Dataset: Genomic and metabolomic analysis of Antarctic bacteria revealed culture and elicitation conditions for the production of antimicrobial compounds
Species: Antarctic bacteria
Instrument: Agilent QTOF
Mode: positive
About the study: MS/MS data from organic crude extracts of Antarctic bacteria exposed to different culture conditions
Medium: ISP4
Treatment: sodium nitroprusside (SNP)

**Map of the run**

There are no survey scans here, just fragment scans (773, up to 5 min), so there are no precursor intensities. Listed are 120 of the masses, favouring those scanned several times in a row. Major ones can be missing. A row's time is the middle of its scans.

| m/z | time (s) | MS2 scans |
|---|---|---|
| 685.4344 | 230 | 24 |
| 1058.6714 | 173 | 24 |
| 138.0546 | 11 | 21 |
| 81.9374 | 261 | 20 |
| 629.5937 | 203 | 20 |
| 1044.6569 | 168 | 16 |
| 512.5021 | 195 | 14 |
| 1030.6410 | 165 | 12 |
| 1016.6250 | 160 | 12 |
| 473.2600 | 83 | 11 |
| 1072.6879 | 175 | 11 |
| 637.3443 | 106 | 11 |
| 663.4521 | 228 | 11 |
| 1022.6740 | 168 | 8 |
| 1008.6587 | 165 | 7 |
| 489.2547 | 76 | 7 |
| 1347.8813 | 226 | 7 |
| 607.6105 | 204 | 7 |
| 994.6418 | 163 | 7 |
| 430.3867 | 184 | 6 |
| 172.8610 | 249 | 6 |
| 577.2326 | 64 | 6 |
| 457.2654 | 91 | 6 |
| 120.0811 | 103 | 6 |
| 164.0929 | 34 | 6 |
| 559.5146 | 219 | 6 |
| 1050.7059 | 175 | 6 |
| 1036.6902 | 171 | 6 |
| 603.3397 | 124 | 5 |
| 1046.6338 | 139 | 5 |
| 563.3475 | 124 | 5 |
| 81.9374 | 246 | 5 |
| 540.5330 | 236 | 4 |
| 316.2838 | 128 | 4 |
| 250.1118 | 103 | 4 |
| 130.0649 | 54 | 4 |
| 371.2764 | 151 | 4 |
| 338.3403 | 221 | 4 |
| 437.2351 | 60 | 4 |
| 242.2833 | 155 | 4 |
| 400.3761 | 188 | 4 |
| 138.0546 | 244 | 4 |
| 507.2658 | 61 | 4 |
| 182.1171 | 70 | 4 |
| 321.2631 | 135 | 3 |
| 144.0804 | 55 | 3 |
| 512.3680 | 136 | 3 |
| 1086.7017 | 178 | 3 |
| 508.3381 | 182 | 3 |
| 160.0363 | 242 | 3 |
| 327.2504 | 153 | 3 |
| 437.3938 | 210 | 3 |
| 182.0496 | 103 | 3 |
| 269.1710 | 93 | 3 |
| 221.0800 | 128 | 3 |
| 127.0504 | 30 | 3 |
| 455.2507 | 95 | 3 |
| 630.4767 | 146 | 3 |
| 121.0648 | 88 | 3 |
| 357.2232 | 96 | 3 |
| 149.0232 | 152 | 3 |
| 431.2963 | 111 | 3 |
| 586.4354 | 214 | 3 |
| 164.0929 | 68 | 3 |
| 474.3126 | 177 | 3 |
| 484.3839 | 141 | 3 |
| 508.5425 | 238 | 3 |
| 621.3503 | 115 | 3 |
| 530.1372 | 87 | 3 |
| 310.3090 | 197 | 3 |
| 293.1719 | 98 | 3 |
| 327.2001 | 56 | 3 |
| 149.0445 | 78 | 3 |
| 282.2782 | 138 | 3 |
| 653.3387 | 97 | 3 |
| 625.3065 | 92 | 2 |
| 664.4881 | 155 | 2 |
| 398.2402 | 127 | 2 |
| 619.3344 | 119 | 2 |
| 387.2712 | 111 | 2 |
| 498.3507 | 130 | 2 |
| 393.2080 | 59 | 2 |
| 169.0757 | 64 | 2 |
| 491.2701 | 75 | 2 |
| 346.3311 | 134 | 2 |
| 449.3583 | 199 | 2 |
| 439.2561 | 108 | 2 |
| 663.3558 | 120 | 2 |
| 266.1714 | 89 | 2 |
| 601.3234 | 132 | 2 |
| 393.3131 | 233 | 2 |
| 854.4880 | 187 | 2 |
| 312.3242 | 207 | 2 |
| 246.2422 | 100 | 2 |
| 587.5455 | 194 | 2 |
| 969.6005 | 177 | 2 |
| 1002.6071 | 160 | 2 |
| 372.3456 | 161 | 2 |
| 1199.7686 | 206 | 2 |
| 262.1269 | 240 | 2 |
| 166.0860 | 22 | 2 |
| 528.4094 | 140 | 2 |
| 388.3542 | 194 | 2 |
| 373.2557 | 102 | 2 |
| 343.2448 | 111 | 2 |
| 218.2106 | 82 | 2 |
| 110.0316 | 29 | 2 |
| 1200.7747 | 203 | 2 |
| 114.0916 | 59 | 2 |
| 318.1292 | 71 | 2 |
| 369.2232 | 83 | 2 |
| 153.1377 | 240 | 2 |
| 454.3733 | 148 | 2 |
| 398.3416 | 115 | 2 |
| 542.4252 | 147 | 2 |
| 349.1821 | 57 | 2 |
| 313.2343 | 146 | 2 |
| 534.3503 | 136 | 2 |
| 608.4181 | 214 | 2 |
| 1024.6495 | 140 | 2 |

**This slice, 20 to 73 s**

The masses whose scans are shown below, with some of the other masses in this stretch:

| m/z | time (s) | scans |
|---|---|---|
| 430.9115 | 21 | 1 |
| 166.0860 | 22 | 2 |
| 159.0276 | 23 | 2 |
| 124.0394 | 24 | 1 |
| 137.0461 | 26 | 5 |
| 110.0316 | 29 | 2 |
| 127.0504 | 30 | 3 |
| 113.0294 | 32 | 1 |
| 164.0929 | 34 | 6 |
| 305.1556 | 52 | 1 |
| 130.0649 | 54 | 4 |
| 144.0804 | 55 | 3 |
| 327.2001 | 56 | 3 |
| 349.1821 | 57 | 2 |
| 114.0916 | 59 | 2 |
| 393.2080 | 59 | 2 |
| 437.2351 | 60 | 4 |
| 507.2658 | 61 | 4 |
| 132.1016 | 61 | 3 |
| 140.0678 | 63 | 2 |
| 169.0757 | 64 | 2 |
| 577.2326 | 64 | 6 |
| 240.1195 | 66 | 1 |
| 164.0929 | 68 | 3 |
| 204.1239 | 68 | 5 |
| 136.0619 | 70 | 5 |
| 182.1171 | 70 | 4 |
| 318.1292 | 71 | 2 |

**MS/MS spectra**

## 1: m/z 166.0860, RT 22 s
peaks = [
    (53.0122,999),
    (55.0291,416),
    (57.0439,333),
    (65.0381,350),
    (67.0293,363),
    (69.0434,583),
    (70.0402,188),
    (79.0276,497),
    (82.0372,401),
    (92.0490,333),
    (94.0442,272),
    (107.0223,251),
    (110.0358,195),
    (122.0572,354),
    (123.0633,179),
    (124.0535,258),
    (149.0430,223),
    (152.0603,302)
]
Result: Best ion formula, uncertain: C9H12NO2+. Some main peaks are unassigned, so the spectrum may be mixed.

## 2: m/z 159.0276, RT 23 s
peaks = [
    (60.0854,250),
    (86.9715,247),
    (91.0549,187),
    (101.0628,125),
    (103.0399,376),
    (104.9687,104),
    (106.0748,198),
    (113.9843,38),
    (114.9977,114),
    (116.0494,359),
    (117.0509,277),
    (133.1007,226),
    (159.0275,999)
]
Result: Best ion formula, uncertain: C5H4N4NaO+. This ion alone may not settle the call. Some main peaks are unassigned, so the spectrum may be mixed.

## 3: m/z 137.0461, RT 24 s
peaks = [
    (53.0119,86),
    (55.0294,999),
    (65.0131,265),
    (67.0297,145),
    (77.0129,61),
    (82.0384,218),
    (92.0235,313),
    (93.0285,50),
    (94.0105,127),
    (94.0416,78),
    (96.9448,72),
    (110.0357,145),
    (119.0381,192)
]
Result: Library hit: Hypoxanthine; C5H4N4O; [M+H]+; Oc1ncnc2[nH]cnc12.
Assigned peaks: 53.0119: C2HN2+ loss of C3H4N2O | 55.0294: C2H3N2+ loss of C3H2N2O | 65.0131: C3HN2+ loss of C2H4N2O | 67.0297: C3H3N2+ loss of C2H2N2O | 77.0129: C4HN2+ loss of CH4N2O | 82.0384: C3H4N3+ loss of C2HNO | 92.0235: C4H2N3+ loss of CH3NO | 110.0357: C4H4N3O+ loss of HCN

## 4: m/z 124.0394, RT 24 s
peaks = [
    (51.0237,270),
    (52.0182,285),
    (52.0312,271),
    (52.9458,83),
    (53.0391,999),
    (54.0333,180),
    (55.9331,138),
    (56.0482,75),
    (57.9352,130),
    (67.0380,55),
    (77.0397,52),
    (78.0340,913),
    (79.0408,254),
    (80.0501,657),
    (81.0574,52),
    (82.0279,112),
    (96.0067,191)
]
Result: [M+H]+ of C6H5NO2. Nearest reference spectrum nicotinic acid, O=C(O)c1cccnc1; the fit is partial, so an isomer is as likely. The isomer Isonicotinic acid (O=C(O)c1ccncc1) fits about as well.
Assigned peaks: 51.0237: C4H3+ loss of C2H3NO2 | 52.0182: C3H2N+ loss of C3H4O2 | 53.0391: C4H5+ loss of C2HNO2 | 78.0340: C5H4N+ loss of CH2O2 | 80.0501: C5H6N+ loss of CO2

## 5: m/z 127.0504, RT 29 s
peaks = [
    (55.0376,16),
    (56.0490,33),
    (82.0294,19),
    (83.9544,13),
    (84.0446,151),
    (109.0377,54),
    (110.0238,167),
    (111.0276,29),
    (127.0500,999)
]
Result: [M+H]+, C5H6N2O2, Cc1c[nH]c(=O)[nH]c1=O, Thymine [level 2].
Assigned peaks: 56.0490: C3H6N+ loss of C2HNO2 | 82.0294: C4H4NO+ loss of CH3NO | 84.0446: C4H6NO+ loss of HNCO | 109.0377: C5H5N2O+ loss of H2O | 110.0238: C5H4NO2+ loss of NH3 | 127.0500: C5H7N2O2+ (precursor)

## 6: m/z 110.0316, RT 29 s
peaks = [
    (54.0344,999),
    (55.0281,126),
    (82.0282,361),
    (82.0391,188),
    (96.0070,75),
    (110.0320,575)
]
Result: Low-mass fragments fit 55.0281 C2H3N2+. No confident formula. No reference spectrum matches.

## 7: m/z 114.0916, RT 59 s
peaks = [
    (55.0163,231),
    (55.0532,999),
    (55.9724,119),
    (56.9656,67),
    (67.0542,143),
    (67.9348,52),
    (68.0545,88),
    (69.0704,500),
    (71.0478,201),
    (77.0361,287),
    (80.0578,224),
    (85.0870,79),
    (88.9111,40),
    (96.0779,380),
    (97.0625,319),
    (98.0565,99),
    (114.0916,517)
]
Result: Ion formula C6H12NO+; adduct and structure open.
Assigned peaks: 55.0163: C3H3O+ loss of C3H9N | 55.0532: C4H7+ loss of C2H5NO | 67.0542: C5H7+ loss of CH5NO | 69.0704: C5H9+ loss of CH3NO | 71.0478: C4H7O+ loss of C2H5N | 114.0916: C6H12NO+ (precursor)

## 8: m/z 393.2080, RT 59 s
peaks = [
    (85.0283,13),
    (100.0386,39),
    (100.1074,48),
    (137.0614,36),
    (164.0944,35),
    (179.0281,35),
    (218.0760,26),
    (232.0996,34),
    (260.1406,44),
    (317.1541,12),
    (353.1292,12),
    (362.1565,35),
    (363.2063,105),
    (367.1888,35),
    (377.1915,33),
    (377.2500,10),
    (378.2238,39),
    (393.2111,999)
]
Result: Ion formula C16H34NaO9+; adduct and structure open. This ion alone may not settle the call.

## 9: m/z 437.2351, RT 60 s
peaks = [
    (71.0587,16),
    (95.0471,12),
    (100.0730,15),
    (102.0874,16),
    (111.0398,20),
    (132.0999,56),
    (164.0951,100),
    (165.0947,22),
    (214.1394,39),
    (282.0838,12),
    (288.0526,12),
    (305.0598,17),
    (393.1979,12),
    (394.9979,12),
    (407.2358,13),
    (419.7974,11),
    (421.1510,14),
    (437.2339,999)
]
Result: Ion formula C18H38NaO10+; adduct and structure open. This ion alone may not settle the call.

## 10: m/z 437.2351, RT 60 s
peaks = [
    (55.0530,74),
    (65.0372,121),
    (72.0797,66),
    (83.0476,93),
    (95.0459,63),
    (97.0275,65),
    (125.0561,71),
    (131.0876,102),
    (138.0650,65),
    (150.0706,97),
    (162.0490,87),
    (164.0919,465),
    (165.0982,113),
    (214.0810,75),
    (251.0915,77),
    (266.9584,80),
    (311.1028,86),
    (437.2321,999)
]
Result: Best ion formula, uncertain: C18H38NaO10+. This ion alone may not settle the call.

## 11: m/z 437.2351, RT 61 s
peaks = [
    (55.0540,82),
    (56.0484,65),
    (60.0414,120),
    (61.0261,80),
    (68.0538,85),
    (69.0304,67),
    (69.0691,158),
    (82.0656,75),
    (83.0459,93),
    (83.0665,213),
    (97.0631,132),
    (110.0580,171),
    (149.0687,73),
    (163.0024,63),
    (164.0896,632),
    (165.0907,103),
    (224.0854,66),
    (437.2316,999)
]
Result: Best ion formula, uncertain: C18H38NaO10+. This ion alone may not settle the call.

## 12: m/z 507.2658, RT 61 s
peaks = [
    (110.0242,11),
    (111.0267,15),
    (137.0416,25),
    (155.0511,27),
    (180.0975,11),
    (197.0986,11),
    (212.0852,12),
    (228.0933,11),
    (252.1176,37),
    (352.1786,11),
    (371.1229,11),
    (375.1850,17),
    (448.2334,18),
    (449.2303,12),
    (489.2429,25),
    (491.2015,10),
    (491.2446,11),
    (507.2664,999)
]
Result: Ranked ion formulas (unconfirmed): C30H39N2O3S+, score 0.12. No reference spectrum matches.

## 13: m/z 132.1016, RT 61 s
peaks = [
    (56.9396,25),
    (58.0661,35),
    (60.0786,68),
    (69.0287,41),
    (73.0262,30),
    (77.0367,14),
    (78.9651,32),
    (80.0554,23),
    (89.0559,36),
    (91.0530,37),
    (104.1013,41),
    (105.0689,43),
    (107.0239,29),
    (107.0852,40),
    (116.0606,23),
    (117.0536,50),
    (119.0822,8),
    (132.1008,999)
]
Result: Ion formula C6H14NO2+; adduct and structure open. This scan alone may not settle the call.

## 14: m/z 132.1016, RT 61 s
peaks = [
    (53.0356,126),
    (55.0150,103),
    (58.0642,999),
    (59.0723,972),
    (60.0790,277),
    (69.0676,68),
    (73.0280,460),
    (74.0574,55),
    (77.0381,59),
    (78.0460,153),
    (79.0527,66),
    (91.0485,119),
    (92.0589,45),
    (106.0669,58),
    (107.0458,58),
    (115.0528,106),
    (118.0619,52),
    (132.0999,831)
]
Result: Precursor loses C3H9N to 73.0280. Low-mass fragments fit 73.0280 C3H5O2+, 60.0790 C3H10N+, 58.0642 C3H8N+. Ranked ion formulas (unconfirmed): C6H14NO2+, score 0.50. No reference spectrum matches.

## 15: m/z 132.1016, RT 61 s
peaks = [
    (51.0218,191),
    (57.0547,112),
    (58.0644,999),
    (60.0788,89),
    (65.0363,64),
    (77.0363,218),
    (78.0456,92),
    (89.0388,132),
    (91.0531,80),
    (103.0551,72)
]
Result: Ion formula C6H14NO2+; adduct and structure open. This scan alone may not settle the call.
Assigned peaks: 51.0218: C4H3+ | 58.0644: C3H8N+ loss of C3H6O2

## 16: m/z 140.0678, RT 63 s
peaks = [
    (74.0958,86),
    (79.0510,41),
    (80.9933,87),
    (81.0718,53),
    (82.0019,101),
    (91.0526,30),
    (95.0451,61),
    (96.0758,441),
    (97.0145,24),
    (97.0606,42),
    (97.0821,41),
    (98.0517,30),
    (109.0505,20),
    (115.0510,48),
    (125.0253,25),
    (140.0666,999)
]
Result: Best ion formula, uncertain: C5H11NNaO2+. This scan alone may not settle the call.

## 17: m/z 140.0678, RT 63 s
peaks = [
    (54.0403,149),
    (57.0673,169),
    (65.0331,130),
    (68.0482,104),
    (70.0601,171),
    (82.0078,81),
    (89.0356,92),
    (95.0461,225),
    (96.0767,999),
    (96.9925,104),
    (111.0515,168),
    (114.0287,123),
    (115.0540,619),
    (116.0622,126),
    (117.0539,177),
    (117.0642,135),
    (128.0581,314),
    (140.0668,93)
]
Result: Best ion formula, uncertain: C5H11NNaO2+. This scan alone may not settle the call. Some main peaks are unassigned, so the spectrum may be mixed.

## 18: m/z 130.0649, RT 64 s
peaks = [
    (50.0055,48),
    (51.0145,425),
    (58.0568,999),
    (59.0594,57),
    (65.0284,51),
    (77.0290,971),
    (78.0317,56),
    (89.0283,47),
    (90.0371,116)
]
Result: Ion formula C9H8N+; adduct and structure open. This scan alone may not settle the call. Some main peaks are unassigned, so the spectrum may be mixed.

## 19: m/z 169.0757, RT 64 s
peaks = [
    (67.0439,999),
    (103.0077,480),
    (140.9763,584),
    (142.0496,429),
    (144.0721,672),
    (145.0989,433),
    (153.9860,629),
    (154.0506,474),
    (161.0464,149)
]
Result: Ion formula C11H9N2+; adduct and structure open. This scan alone may not settle the call.

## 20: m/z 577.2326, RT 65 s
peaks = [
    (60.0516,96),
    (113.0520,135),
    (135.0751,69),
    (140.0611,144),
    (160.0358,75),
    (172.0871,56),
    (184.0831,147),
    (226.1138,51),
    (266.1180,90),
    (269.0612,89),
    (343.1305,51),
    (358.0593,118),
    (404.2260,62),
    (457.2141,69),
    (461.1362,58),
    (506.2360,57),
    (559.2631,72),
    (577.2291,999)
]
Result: Ion C32H34FN2O7+; neutral C32H33FN2O7, RDBE 17; structure open.
Assigned peaks: 113.0520: C5H6FN2+ | 135.0751: C4H11N2O3+ | 506.2360: C30H33FNO5+ loss of C2HNO2 | 577.2291: C32H34FN2O7+ (precursor)

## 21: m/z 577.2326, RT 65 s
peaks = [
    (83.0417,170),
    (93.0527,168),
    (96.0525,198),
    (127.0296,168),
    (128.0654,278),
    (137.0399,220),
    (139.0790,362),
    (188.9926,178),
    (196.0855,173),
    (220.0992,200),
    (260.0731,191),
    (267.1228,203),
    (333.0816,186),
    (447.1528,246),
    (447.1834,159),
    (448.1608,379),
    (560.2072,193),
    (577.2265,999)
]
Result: Precursor loses NH3 to 560.2072. Low-mass fragments fit 93.0527 C3H9O3+. No confident formula. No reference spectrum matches.

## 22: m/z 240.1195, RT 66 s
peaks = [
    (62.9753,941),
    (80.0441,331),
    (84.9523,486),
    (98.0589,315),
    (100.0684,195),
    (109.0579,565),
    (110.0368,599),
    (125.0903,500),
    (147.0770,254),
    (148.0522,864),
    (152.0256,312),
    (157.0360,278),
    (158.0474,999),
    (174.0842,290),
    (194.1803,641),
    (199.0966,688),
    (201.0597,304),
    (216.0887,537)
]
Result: Best ion formula, uncertain: C11H15N5Na+. This ion alone may not settle the call. Some main peaks are unassigned, so the spectrum may be mixed.

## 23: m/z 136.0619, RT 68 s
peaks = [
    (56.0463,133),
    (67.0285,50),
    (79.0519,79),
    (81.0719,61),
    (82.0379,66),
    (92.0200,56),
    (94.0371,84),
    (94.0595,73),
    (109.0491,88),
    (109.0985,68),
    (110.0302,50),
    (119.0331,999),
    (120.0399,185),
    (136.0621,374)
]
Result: Ion formula C5H6N5+; adduct and structure open. This scan alone may not settle the call.

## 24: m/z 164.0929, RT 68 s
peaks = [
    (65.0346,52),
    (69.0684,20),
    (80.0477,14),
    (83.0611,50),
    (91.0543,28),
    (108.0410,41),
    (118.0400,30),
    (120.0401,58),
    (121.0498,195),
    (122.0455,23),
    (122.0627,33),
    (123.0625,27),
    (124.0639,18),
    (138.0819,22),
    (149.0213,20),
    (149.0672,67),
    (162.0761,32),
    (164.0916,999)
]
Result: [M+H]+ of C7H9N5; best candidate, uncertain: 6-dimethylaminopurine, CN(C)c1ncnc2nc[nH]c12.

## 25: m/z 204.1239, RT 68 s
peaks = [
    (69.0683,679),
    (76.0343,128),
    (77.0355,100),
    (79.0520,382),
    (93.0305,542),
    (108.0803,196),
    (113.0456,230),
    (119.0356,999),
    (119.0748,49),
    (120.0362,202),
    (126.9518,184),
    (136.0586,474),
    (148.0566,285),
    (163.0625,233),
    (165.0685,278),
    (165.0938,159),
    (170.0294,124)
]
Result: Ion C10H14N5+, likely [M+H]+ of C10H13N5; structure open. Some main peaks are unassigned, so the spectrum may be mixed.

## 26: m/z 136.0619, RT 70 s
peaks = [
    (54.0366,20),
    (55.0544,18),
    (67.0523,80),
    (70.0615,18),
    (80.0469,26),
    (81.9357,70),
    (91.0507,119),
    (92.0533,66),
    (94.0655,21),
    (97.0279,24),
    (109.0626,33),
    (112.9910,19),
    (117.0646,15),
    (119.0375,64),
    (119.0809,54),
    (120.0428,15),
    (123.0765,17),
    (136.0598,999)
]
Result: Ion formula C5H6N5+; adduct and structure open. This scan alone may not settle the call.

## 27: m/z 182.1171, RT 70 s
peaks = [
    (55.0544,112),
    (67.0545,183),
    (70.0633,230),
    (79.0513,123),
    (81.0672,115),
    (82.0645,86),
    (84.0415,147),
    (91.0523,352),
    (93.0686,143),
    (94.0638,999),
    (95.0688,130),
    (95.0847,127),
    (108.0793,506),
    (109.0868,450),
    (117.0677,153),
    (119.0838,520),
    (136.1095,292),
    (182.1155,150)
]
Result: Ion C10H16NO2+, likely [M+H]+ of C10H15NO2; structure open.
Assigned peaks: 55.0544: C4H7+ | 67.0545: C5H7+ | 70.0633: C4H8N+ | 82.0645: C5H8N+ | 91.0523: C7H7+ loss of C3H9NO2 | 93.0686: C7H9+ loss of C3H7NO2 | 94.0638: C6H8N+ loss of C4H8O2 | 95.0847: C7H11+ loss of C3H5NO2 | 108.0793: C7H10N+ loss of C3H6O2 | 119.0838: C9H11+ loss of CH5NO2 | 182.1155: C10H16NO2+ (precursor)

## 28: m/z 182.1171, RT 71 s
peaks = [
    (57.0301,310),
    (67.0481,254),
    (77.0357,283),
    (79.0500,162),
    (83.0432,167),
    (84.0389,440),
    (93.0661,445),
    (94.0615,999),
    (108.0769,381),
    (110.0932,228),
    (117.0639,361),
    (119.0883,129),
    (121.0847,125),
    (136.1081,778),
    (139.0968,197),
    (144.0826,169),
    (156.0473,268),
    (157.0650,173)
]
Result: Best ion formula, uncertain: C10H16NO2+. Some main peaks are unassigned, so the spectrum may be mixed.

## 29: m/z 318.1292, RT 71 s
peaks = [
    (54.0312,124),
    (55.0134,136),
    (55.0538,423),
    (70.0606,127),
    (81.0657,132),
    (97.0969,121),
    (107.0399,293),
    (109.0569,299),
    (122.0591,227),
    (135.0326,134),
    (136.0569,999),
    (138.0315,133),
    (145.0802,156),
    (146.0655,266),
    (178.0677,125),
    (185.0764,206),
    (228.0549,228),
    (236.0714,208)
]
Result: Low-mass fragments fit 55.0538 C4H7+. No confident formula. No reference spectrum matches.

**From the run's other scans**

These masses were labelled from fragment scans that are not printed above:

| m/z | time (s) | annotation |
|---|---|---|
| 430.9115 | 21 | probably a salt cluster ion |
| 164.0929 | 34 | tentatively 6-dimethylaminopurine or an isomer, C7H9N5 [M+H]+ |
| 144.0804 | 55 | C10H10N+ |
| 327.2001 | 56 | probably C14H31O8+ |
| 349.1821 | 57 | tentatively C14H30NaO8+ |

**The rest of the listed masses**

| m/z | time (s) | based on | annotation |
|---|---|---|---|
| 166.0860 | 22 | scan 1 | tentatively C9H12NO2+ (the spectrum may be mixed) |
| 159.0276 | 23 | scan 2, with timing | probably [M+Na]+ of the molecule that gives 137.0461 (putatively Hypoxanthine) |
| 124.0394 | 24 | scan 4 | tentatively nicotinic acid or an isomer, C6H5NO2 [M+H]+ |
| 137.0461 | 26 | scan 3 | putatively Hypoxanthine, C5H4N4O [M+H]+ |
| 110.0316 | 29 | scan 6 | unknown |
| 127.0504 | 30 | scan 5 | putatively Thymine, C5H6N2O2 [M+H]+ |
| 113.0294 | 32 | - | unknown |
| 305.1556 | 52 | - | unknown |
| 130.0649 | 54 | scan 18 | probably C9H8N+ (the spectrum may be mixed) |
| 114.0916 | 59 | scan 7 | C6H12NO+ |
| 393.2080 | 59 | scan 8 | probably C16H34NaO9+ |
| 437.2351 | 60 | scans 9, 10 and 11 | probably C18H38NaO10+ |
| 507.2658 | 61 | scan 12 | unknown |
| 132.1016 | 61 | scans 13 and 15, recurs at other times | probably C6H14NO2+ (perhaps background, or a peak's tail) |
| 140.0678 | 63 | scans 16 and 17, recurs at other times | tentatively C5H11NNaO2+ (perhaps background, or a peak's tail) |
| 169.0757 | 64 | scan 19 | probably C11H9N2+ |
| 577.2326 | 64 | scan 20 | C32H34FN2O7+ |
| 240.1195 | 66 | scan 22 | tentatively C11H15N5Na+ (the spectrum may be mixed) |
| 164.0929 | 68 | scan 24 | tentatively 6-dimethylaminopurine, C7H9N5 [M+H]+ |
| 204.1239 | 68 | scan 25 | probably C10H13N5 [M+H]+ (the spectrum may be mixed) |
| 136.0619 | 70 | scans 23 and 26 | probably C5H6N5+ |
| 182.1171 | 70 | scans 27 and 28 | probably C10H15NO2 [M+H]+ |
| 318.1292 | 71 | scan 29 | unknown |

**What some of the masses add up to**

- At 26 s, 2 masses probably come from one molecule, putatively Hypoxanthine (C5H4N4O): 137.0461 [M+H]+ and 159.0276 [M+Na]+.